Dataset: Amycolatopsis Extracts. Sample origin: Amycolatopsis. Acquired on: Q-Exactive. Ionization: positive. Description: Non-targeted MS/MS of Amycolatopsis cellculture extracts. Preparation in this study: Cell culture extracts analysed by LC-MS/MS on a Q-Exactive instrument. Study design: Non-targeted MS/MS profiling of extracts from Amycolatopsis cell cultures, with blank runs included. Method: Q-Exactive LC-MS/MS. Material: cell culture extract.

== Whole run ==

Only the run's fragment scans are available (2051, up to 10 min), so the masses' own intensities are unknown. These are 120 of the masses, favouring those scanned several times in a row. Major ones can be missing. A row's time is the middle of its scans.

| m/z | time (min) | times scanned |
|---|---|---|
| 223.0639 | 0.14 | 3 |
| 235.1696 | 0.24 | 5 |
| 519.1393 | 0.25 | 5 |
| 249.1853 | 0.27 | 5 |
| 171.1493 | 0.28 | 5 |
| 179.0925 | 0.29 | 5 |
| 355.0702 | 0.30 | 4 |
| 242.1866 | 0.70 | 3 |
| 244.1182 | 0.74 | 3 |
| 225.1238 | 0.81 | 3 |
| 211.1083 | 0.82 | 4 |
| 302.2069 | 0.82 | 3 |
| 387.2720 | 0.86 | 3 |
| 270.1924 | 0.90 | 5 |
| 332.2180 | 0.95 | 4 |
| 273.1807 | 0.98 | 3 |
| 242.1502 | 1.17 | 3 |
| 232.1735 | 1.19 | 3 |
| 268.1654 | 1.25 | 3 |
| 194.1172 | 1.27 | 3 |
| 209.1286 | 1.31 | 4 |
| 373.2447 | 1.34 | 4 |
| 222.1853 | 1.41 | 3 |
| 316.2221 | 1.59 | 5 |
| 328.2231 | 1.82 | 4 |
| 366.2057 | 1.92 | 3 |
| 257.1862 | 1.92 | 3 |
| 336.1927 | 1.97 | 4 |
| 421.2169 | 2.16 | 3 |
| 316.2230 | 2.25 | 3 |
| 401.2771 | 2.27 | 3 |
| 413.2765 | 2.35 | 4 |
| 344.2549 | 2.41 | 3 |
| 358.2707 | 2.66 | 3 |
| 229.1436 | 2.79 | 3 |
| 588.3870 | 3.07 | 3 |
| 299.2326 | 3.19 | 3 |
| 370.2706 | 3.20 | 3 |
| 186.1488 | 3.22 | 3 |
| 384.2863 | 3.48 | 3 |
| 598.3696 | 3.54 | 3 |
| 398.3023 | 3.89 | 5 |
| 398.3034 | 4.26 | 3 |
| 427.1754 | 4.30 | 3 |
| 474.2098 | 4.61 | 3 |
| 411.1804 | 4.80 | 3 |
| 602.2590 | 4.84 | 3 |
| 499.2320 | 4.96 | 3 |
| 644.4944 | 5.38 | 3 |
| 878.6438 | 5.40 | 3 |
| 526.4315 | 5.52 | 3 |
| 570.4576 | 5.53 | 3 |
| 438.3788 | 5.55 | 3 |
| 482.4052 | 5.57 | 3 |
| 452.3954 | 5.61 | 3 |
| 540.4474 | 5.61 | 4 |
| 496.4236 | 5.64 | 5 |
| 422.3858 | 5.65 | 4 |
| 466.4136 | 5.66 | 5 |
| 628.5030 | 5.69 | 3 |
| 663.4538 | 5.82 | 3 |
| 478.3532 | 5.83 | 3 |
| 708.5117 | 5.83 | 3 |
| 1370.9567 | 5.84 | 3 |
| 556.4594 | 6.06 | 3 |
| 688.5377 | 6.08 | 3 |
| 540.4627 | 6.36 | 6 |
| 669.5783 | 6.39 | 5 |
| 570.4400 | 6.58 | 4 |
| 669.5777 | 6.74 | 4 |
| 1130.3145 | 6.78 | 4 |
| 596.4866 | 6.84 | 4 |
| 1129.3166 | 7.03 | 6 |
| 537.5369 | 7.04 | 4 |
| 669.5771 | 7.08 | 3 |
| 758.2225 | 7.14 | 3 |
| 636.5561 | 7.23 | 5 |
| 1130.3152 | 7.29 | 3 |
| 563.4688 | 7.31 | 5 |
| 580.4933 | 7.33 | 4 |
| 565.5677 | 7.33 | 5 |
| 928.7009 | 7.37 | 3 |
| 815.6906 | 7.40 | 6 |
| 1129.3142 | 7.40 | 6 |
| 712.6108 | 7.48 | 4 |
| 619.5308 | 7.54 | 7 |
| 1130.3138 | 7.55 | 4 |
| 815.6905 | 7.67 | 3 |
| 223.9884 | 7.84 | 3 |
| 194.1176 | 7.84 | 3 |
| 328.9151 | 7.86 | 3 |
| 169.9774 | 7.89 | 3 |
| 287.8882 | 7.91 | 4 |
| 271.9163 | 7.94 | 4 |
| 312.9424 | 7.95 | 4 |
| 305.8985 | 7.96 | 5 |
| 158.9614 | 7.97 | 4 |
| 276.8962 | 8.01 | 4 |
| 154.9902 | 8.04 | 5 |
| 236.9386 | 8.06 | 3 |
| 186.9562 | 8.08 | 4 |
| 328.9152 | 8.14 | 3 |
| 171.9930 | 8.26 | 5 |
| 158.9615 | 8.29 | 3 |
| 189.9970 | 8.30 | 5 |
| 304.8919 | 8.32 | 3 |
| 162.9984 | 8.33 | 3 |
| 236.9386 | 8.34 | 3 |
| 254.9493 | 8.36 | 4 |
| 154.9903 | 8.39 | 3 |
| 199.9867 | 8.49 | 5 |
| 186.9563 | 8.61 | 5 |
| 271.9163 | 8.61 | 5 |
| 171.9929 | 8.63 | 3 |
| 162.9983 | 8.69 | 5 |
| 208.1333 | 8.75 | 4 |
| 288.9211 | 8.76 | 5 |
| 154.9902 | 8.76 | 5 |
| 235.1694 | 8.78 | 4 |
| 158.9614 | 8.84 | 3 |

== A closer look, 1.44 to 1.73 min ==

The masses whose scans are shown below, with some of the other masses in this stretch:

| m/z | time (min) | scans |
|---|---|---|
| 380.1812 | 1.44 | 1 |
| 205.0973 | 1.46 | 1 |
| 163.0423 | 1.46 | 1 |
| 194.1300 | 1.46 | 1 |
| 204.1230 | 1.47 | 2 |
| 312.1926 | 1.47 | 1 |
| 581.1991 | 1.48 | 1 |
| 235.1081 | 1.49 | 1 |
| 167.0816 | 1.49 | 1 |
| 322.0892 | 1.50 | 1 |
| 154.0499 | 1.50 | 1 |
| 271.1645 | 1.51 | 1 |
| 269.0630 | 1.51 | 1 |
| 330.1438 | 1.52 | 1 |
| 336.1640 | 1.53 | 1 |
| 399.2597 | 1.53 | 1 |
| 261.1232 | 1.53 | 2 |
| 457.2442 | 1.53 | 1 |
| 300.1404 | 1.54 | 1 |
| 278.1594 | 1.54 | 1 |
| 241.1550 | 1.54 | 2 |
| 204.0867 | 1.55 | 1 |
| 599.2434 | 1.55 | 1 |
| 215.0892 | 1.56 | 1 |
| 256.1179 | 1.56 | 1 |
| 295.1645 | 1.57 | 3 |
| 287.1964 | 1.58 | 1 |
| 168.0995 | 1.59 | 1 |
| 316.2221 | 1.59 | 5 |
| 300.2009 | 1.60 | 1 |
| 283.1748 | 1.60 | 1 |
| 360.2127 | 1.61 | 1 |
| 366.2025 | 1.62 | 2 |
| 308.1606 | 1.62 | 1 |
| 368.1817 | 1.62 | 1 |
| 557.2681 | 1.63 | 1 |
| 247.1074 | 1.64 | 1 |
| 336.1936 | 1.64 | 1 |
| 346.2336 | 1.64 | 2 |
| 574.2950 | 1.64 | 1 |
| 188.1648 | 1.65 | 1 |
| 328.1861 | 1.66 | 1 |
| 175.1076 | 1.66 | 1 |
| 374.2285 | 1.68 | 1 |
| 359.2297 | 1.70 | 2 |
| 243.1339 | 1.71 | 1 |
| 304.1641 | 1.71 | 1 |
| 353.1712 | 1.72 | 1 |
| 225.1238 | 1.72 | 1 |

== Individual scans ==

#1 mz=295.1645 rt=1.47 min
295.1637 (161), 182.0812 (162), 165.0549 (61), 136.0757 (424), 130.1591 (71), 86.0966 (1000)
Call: Tentatively H-Leu-Tyr-OH, CC(C)CC(N)C(=O)NC(Cc1ccc(O)cc1)C(=O)O or a related isomer (C15H22N2O4, [M+H]+). (p = 0.64). Class: Carboxylic acids and derivatives.
Peak formulas, by exact mass:
  295.1637: C15H23N2O4+ precursor
  182.0812: C9H12NO3+
  165.0549: C9H9O3+
  136.0757: C8H10NO+
  86.0966: C5H12N+

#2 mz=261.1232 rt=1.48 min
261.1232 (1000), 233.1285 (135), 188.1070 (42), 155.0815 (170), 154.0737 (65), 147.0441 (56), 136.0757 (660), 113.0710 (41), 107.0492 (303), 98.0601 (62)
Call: Tentative: cyclo(tyrosyl-prolyl) (C14H16N2O3, [M+H]+), O=C1C(Cc2ccc(O)cc2)N=C(O)C2CCCN12, or a close isomer.
Peak formulas, by exact mass:
  261.1232: C14H17N2O3+ precursor
  233.1285: C13H17N2O2+ (loss of CO)
  188.1070: C12H14NO+ (loss of C2H3NO2)
  155.0815: C7H11N2O2+
  147.0441: C9H7O2+
  136.0757: C8H10NO+
  113.0710: C5H9N2O+
  107.0492: C7H7O+
  98.0601: C5H8NO+

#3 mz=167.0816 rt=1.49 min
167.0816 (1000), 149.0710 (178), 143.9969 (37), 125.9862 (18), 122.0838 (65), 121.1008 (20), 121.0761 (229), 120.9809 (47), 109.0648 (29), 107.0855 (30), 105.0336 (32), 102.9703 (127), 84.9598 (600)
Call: Ion C8H11N2O2+, likely [M+H]+ of C8H10N2O2; structure open.

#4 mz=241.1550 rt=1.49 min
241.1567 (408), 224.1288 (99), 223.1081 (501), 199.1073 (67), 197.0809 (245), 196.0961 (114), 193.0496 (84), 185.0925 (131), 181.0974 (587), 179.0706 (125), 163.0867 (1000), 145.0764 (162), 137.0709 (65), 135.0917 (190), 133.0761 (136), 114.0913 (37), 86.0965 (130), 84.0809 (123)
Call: Ion C12H21N2O3+, likely [M+H]+ of C12H20N2O3; structure open. This scan alone may not settle the call. (p = 0.73).
Candidates for C12H20N2O3 [M+H]+, with the chance of each:
  O=C(NC1(C(=O)O)CCCCC1)C1CCCN1: 12%
  none of these: 88%
Peak formulas, by exact mass:
  241.1567: C12H21N2O3+ precursor
  224.1288: C12H18NO3+ (loss of NH3)
  199.1073: C9H15N2O3+ (loss of C3H6)
  196.0961: C10H14NO3+ (loss of C2H7N)
  185.0925: C8H13N2O3+ (loss of C4H8)
  181.0974: C9H13N2O2+ (loss of C3H8O)
  163.0867: C9H11N2O+
  145.0764: C9H9N2+
  137.0709: C7H9N2O+
  135.0917: C8H11N2+
  86.0965: C5H12N+
  84.0809: C5H10N+

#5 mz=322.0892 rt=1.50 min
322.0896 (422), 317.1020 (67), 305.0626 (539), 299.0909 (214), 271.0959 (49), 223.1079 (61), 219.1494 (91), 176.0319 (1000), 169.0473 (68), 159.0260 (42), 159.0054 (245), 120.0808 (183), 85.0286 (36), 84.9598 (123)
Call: Ion C13H17NNaO7+, likely [M+Na]+ of C13H17NO7; structure open. Another ion of the same compound would help confirm this. (p = 0.82).
Peak formulas, by exact mass:
  322.0896: C13H17NNaO7+ precursor
  305.0626: C13H14NaO7+ (loss of NH3)
  176.0319: C7H7NNaO3+
  169.0473: C6H10NaO4+
  159.0260: C4H8NaO5+
  159.0054: C7H4NaO3+
  120.0808: C8H10N+

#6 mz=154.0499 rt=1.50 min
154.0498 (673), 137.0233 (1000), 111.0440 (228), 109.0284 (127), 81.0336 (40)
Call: Ion formula C7H8NO3+; adduct and structure open. (p = 1.00). Class: Benzene and substituted derivatives.
Peak formulas, by exact mass:
  154.0498: C7H8NO3+ precursor
  137.0233: C7H5O3+ (loss of NH3)
  111.0440: C6H7O2+ (loss of HNCO)
  109.0284: C6H5O2+ (loss of CH3NO)
  81.0336: C5H5O+ (loss of C2H3NO2)

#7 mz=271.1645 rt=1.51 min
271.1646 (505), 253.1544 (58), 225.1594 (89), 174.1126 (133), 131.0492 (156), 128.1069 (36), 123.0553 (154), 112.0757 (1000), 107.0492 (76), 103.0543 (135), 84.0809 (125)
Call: Ion C13H23N2O4+, likely [M+H]+ of C13H22N2O4; structure open. (p = 0.95).
Peak formulas, by exact mass:
  271.1646: C13H23N2O4+ precursor
  253.1544: C13H21N2O3+ (loss of H2O)
  225.1594: C12H21N2O2+ (loss of CH2O2)
  174.1126: C8H16NO3+ (loss of C5H7NO)
  131.0492: C9H7O+
  123.0553: C6H7N2O+
  112.0757: C6H10NO+
  107.0492: C7H7O+
  103.0543: C8H7+
  84.0809: C5H10N+

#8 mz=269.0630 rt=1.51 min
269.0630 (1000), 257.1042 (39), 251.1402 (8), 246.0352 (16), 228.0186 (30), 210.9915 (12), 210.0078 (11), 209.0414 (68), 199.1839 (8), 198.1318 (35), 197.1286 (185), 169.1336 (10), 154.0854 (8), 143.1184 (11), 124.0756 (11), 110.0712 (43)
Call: Mass differences fit C2H4O2 to 209.0414. By mass alone: 110.0712 C5H8N3+. Possible markers: 110.0712 (histidine immonium).

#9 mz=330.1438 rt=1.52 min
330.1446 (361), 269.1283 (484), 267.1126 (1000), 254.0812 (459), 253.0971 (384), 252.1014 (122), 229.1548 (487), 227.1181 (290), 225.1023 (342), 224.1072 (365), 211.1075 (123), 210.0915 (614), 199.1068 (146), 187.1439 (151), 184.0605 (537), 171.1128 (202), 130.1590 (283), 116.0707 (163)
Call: Formula candidates: C17H20N3O4+, score 0.66. If right, neutral C17H19N3O4, [M+H]+. Under C17H20N3O4+: fragment formulas: 269.1283 C16H17N2O2+, 267.1126 C16H15N2O2+, 254.0812 C15H12NO3+, 253.0971 C15H13N2O2+, 252.1014 C16H14NO2+, 227.1181 C14H15N2O+, 225.1023 C14H13N2O+, 224.1072 C15H14NO+, 211.1075 C10H15N2O3+, 210.0915 C14H12NO+, 199.1068 C9H15N2O3+, 184.0605 C8H10NO4+, 171.1128 C8H15N2O2+, 116.0707 C5H10NO2+.

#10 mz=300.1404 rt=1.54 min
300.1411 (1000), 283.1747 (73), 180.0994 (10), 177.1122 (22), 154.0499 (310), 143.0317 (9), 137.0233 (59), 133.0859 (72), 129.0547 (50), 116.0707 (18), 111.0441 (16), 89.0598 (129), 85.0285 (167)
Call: Ion C12H23NNaO6+, likely [M+Na]+ of C12H23NO6; structure open. Another ion of the same compound would help confirm this. (p = 0.79).
Peak formulas, by exact mass:
  300.1411: C12H23NNaO6+ precursor
  177.1122: C8H17O4+
  154.0499: C7H8NO3+
  137.0233: C7H5O3+
  133.0859: C6H13O3+
  129.0547: C6H9O3+
  116.0707: C5H10NO2+
  111.0441: C6H7O2+
  89.0598: C4H9O2+
  85.0285: C4H5O2+

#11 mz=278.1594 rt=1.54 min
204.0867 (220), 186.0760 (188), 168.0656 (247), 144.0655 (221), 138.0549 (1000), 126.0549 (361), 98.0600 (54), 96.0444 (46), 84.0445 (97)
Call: Appears at about the same time as scan 10, and the two masses fit one molecule, C12H23NO6, as [M+Na]+ there and [M+H]+ here. The ion is then C12H24NO6+.
Candidates for C12H23NO6 [M+H]+, with the chance of each:
  CCCCOC1OC(CO)C(O)C(O)C1NC(C)=O: 7%
  CCC(C)OC1OC(CO)C(O)C(O)C1NC(C)=O: 6%
  none of these: 87%
Peak formulas, by exact mass:
  204.0867: C8H14NO5+ (loss of C4H10O)
  144.0655: C6H10NO3+
  138.0549: C7H8NO2+
  126.0549: C6H8NO2+
  98.0600: C5H8NO+
  96.0444: C5H6NO+
  84.0445: C4H6NO+

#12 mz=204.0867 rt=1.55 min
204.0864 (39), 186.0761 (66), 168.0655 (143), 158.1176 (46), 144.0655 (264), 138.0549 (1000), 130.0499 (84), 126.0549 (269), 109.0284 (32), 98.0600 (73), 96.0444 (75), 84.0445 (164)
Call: Ion formula C8H14NO5+; adduct and structure open. (p = 1.00). Class: Organooxygen compounds.
Peak formulas, by exact mass:
  204.0864: C8H14NO5+ precursor
  186.0761: C8H12NO4+ (loss of H2O)
  168.0655: C8H10NO3+ (loss of 2 H2O)
  144.0655: C6H10NO3+ (loss of C2H4O2)
  138.0549: C7H8NO2+
  130.0499: C5H8NO3+ (loss of C3H6O2)
  126.0549: C6H8NO2+ (loss of C2H6O3)
  98.0600: C5H8NO+
  96.0444: C5H6NO+
  84.0445: C4H6NO+

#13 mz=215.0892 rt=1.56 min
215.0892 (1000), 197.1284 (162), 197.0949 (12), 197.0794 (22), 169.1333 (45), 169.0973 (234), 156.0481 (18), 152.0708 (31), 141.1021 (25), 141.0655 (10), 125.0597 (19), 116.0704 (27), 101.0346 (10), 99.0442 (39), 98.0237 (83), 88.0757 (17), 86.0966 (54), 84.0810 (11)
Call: Not annotated.

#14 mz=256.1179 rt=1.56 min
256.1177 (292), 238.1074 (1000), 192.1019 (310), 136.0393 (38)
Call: Ion C12H18NO5+, likely [M+H]+ of C12H17NO5; structure open. (p = 0.98). Class: Carboxylic acids and derivatives.
Peak formulas, by exact mass:
  256.1177: C12H18NO5+ precursor
  238.1074: C12H16NO4+ (loss of H2O)
  192.1019: C11H14NO2+ (loss of CH2O2 + H2O)

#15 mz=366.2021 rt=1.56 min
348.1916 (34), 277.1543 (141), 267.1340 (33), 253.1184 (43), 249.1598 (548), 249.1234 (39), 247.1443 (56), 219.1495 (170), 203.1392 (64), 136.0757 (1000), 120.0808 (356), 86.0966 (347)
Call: Tentatively Tyr-Leu-Ala, CC(C)CC(NC(=O)C(N)Cc1ccc(O)cc1)C(=O)NC(C)C(=O)O or a related isomer (C18H27N3O5, [M+H]+). (p = 0.52).
Candidates for C18H27N3O5 [M+H]+, with the chance of each:
  Tyr-Leu-Ala, CC(C)CC(NC(=O)C(N)Cc1ccc(O)cc1)C(=O)NC(C)C(=O)O: 8%
  Tyr-Ile-Ala, CCC(C)C(NC(=O)C(N)Cc1ccc(O)cc1)C(=O)NC(C)C(=O)O: 3%
  none of these: 89%
Peak formulas, by exact mass:
  277.1543: C15H21N2O3+ (loss of C3H7NO2)
  253.1184: C12H17N2O4+
  249.1598: C14H21N2O2+
  247.1443: C14H19N2O2+
  219.1495: C13H19N2O+
  203.1392: C9H19N2O3+
  136.0757: C8H10NO+
  120.0808: C8H10N+
  86.0966: C5H12N+

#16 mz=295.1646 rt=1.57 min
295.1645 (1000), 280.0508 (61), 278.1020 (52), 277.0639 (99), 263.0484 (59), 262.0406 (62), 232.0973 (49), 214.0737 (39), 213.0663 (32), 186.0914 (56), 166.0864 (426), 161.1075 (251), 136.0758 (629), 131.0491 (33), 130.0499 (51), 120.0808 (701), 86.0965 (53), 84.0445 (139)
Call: Ion C15H23N2O4+, likely [M+H]+ of C15H22N2O4; structure open. (p = 0.95). Class: Carboxylic acids and derivatives.
Candidates for C15H22N2O4 [M+H]+, with the chance of each:
  H-Tyr-Ile-OH, CCC(C)C(NC(=O)C(N)Cc1ccc(O)cc1)C(=O)O: 14%
  H-Tyr-Leu-OH, CC(C)CC(NC(=O)C(N)Cc1ccc(O)cc1)C(=O)O: 13%
  none of these: 73%
Peak formulas, by exact mass:
  295.1645: C15H23N2O4+ precursor
  232.0973: C13H14NO3+
  186.0914: C12H12NO+
  166.0864: C9H12NO2+
  161.1075: C10H13N2+
  136.0758: C8H10NO+
  131.0491: C9H7O+
  130.0499: C5H8NO3+
  120.0808: C8H10N+
  86.0965: C5H12N+
  84.0445: C4H6NO+

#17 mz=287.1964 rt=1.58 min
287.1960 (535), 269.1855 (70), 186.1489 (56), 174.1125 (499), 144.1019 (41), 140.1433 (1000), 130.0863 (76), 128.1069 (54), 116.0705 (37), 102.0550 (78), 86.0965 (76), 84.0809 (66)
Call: Ion C14H27N2O4+, likely [M+H]+ of C14H26N2O4; structure open. (p = 0.86). Class: Carboxylic acids and derivatives.
Peak formulas, by exact mass:
  287.1960: C14H27N2O4+ precursor
  269.1855: C14H25N2O3+ (loss of H2O)
  186.1489: C10H20NO2+
  174.1125: C8H16NO3+
  144.1019: C7H14NO2+
  140.1433: C9H18N+
  130.0863: C6H12NO2+
  128.1069: C7H14NO+
  102.0550: C4H8NO2+
  86.0965: C5H12N+
  84.0809: C5H10N+

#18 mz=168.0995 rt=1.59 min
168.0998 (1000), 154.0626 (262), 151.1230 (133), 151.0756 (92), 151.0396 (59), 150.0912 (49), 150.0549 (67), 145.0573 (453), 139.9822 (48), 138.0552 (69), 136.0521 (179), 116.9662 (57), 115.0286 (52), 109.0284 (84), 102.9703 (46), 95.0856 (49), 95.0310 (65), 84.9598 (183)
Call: Unassigned.

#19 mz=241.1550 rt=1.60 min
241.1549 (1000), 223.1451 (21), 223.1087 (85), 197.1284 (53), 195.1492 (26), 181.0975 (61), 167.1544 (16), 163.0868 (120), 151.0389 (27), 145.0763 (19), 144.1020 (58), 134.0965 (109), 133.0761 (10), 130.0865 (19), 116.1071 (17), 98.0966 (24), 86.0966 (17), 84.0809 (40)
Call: Ion C12H21N2O3+, likely [M+H]+ of C12H20N2O3; structure open. (p = 0.84).
Candidates for C12H20N2O3 [M+H]+, with the chance of each:
  O=C(NC1(C(=O)O)CCCCC1)C1CCCN1: 15%
  none of these: 85%
Peak formulas, by exact mass:
  241.1549: C12H21N2O3+ precursor
  223.1451: C12H19N2O2+ (loss of H2O)
  197.1284: C10H17N2O2+ (loss of C2H4O)
  195.1492: C11H19N2O+ (loss of CH2O2)
  181.0975: C9H13N2O2+ (loss of C3H8O)
  167.1544: C10H19N2+ (loss of C2H2O3)
  163.0868: C9H11N2O+
  145.0763: C9H9N2+
  144.1020: C7H14NO2+ (loss of C5H7NO)
  134.0965: C9H12N+
  130.0865: C6H12NO2+
  116.1071: C6H14NO+
  98.0966: C6H12N+
  86.0966: C5H12N+
  84.0809: C5H10N+

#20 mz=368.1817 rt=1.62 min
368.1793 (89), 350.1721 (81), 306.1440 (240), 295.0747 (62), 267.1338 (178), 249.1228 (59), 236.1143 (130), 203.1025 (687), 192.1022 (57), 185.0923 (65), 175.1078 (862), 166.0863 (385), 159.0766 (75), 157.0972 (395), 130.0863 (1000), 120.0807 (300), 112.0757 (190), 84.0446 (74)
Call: Tentatively Thr-Thr-Phe, CC(O)C(N)C(=O)NC(C(=O)NC(Cc1ccccc1)C(=O)O)C(C)O or a related isomer (C17H25N3O6, [M+H]+). (p = 0.63). Class: Polypeptides.
Peak formulas, by exact mass:
  368.1793: C17H26N3O6+ precursor
  350.1721: C17H24N3O5+ (loss of H2O)
  306.1440: C15H20N3O4+ (loss of C2H6O2)
  267.1338: C13H19N2O4+
  249.1228: C13H17N2O3+
  236.1143: C9H18NO6+
  203.1025: C8H15N2O4+
  192.1022: C11H14NO2+
  185.0923: C8H13N2O3+
  175.1078: C7H15N2O3+
  166.0863: C9H12NO2+
  159.0766: C6H11N2O3+
  157.0972: C7H13N2O2+
  130.0863: C6H12NO2+
  120.0807: C8H10N+
  112.0757: C6H10NO+
  84.0446: C4H6NO+

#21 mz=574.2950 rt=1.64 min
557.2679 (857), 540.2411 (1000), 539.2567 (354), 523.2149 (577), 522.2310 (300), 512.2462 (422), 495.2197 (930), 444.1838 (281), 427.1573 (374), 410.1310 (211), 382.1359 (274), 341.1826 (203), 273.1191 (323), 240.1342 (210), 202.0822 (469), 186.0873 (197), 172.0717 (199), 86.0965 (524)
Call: Ion formula C22H40N9O9+; adduct and structure open. Another ion of the same compound would help confirm this. (p = 0.91).
Peak formulas, by exact mass:
  557.2679: C22H37N8O9+ (loss of NH3)
  539.2567: C22H35N8O8+ (loss of H2O + NH3)
  512.2462: C21H34N7O8+ (loss of CH6N2O)
  495.2197: C21H31N6O8+
  444.1838: C16H26N7O8+
  427.1573: C16H23N6O8+
  382.1359: C15H20N5O7+
  240.1342: C11H18N3O3+
  202.0822: C7H12N3O4+
  186.0873: C7H12N3O3+
  172.0717: C6H10N3O3+
  86.0965: C5H12N+

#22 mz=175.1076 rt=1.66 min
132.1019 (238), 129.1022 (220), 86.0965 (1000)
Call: Tentatively 2-(carbamoylamino)-3-methylpentanoic acid, CCC(C)C(NC(N)=O)C(=O)O or a related isomer (C7H14N2O3, [M+H]+). (p = 0.51). Class: Carboxylic acids and derivatives.
Candidates for C7H14N2O3 [M+H]+, with the chance of each:
  2-(carbamoylamino)-3-methylpentanoic acid, CCC(C)C(NC(N)=O)C(=O)O: 40%
  CC(C)CC(NC(N)=O)C(=O)O: 4%
  none of these: 56%
Peak formulas, by exact mass:
  132.1019: C6H14NO2+ (loss of HNCO)
  129.1022: C6H13N2O+ (loss of CH2O2)
  86.0965: C5H12N+ (loss of C2H3NO3)

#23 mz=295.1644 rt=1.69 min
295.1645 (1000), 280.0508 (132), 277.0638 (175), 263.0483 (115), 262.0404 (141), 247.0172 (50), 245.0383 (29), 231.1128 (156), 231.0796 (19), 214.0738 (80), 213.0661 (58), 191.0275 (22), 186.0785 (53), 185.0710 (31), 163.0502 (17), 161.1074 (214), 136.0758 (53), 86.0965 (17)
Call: Ion formula C15H23N2O4+; adduct and structure open. This scan alone may not settle the call.

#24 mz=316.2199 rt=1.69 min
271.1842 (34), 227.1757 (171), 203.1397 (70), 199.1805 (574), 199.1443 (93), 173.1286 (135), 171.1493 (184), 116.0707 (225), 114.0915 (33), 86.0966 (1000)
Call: By mass alone: 116.0707 C5H10NO2+, 86.0966 C5H12N+. Possible markers: 86.0966 (leucine or isoleucine immonium).

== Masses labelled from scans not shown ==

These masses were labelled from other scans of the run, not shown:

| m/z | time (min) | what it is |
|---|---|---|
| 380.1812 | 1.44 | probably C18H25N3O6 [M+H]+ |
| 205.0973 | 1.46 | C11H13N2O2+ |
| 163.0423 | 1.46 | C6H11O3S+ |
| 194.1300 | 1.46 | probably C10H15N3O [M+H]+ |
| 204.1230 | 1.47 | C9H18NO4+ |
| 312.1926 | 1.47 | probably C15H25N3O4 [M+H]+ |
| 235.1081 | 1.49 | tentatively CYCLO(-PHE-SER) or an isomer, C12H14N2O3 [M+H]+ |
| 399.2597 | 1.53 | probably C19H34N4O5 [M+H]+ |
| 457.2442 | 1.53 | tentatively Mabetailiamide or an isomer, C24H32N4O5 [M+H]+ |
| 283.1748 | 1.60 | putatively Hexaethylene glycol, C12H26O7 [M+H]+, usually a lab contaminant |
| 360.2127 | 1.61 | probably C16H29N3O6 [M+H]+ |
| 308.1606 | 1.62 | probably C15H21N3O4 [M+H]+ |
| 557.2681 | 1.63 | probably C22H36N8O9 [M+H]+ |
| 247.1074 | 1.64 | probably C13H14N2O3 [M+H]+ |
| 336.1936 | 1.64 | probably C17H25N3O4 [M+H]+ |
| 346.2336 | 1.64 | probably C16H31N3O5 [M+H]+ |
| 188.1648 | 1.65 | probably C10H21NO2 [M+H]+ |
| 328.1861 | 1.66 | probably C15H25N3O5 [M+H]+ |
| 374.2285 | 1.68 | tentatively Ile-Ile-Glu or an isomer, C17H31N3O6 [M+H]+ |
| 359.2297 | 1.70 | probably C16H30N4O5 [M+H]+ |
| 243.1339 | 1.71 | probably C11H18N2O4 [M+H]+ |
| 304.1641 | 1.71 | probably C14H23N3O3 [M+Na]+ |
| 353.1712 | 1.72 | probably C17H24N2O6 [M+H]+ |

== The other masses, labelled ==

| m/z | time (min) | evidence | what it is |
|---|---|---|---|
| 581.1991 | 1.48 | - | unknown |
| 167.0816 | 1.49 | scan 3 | probably C8H10N2O2 [M+H]+ |
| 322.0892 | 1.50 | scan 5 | probably C13H17NO7 [M+Na]+ |
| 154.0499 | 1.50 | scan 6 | C7H8NO3+ |
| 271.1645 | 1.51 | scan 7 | probably C13H22N2O4 [M+H]+ |
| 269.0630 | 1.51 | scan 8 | unknown |
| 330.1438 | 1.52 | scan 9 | unknown |
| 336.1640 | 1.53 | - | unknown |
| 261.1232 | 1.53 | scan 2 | tentatively cyclo(tyrosyl-prolyl) or an isomer, C14H16N2O3 [M+H]+ |
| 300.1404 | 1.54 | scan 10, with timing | probably [M+Na]+ of the molecule that gives 278.1594 (C12H23NO6) |
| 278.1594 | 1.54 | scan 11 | probably C12H23NO6 [M+H]+ |
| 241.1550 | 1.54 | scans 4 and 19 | probably C12H20N2O3 [M+H]+ |
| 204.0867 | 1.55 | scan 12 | C8H14NO5+ |
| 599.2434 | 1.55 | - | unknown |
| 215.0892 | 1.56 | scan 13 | unknown |
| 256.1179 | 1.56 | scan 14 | probably C12H17NO5 [M+H]+ |
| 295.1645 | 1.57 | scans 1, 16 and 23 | tentatively H-Leu-Tyr-OH or an isomer, C15H22N2O4 [M+H]+ |
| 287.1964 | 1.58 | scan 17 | probably C14H26N2O4 [M+H]+ |
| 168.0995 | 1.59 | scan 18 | unknown |
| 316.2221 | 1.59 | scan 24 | unknown |
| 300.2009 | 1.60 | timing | probably [M+NH4]+ of the molecule that gives 283.1748 (putatively Hexaethylene glycol), usually a lab contaminant |
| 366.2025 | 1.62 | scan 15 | tentatively Tyr-Leu-Ala or an isomer, C18H27N3O5 [M+H]+ |
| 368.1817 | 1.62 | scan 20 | tentatively Thr-Thr-Phe or an isomer, C17H25N3O6 [M+H]+ |
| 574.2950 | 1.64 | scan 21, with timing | probably [M+NH4]+ of the molecule that gives 557.2681 (C22H36N8O9) |
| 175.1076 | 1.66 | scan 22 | tentatively 2-(carbamoylamino)-3-methylpentanoic acid or an isomer, C7H14N2O3 [M+H]+ |
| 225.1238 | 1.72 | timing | probably [M+H-H2O]+ of the molecule that gives 243.1339 (C11H18N2O4) |

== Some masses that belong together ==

- At 1.54 min, 2 masses probably come from one molecule, C12H23NO6: 278.1594 [M+H]+ and 300.1404 [M+Na]+.
- At 1.60 min, 2 masses probably come from one molecule, putatively Hexaethylene glycol (C12H26O7), usually a lab contaminant: 283.1748 [M+H]+ and 300.2009 [M+NH4]+.
- At 1.63 min, 2 masses probably come from one molecule, C22H36N8O9: 557.2681 [M+H]+ and 574.2950 [M+NH4]+.
- At 1.71 min, 2 masses probably come from one molecule, C11H18N2O4: 243.1339 [M+H]+ and 225.1238 [M+H-H2O]+.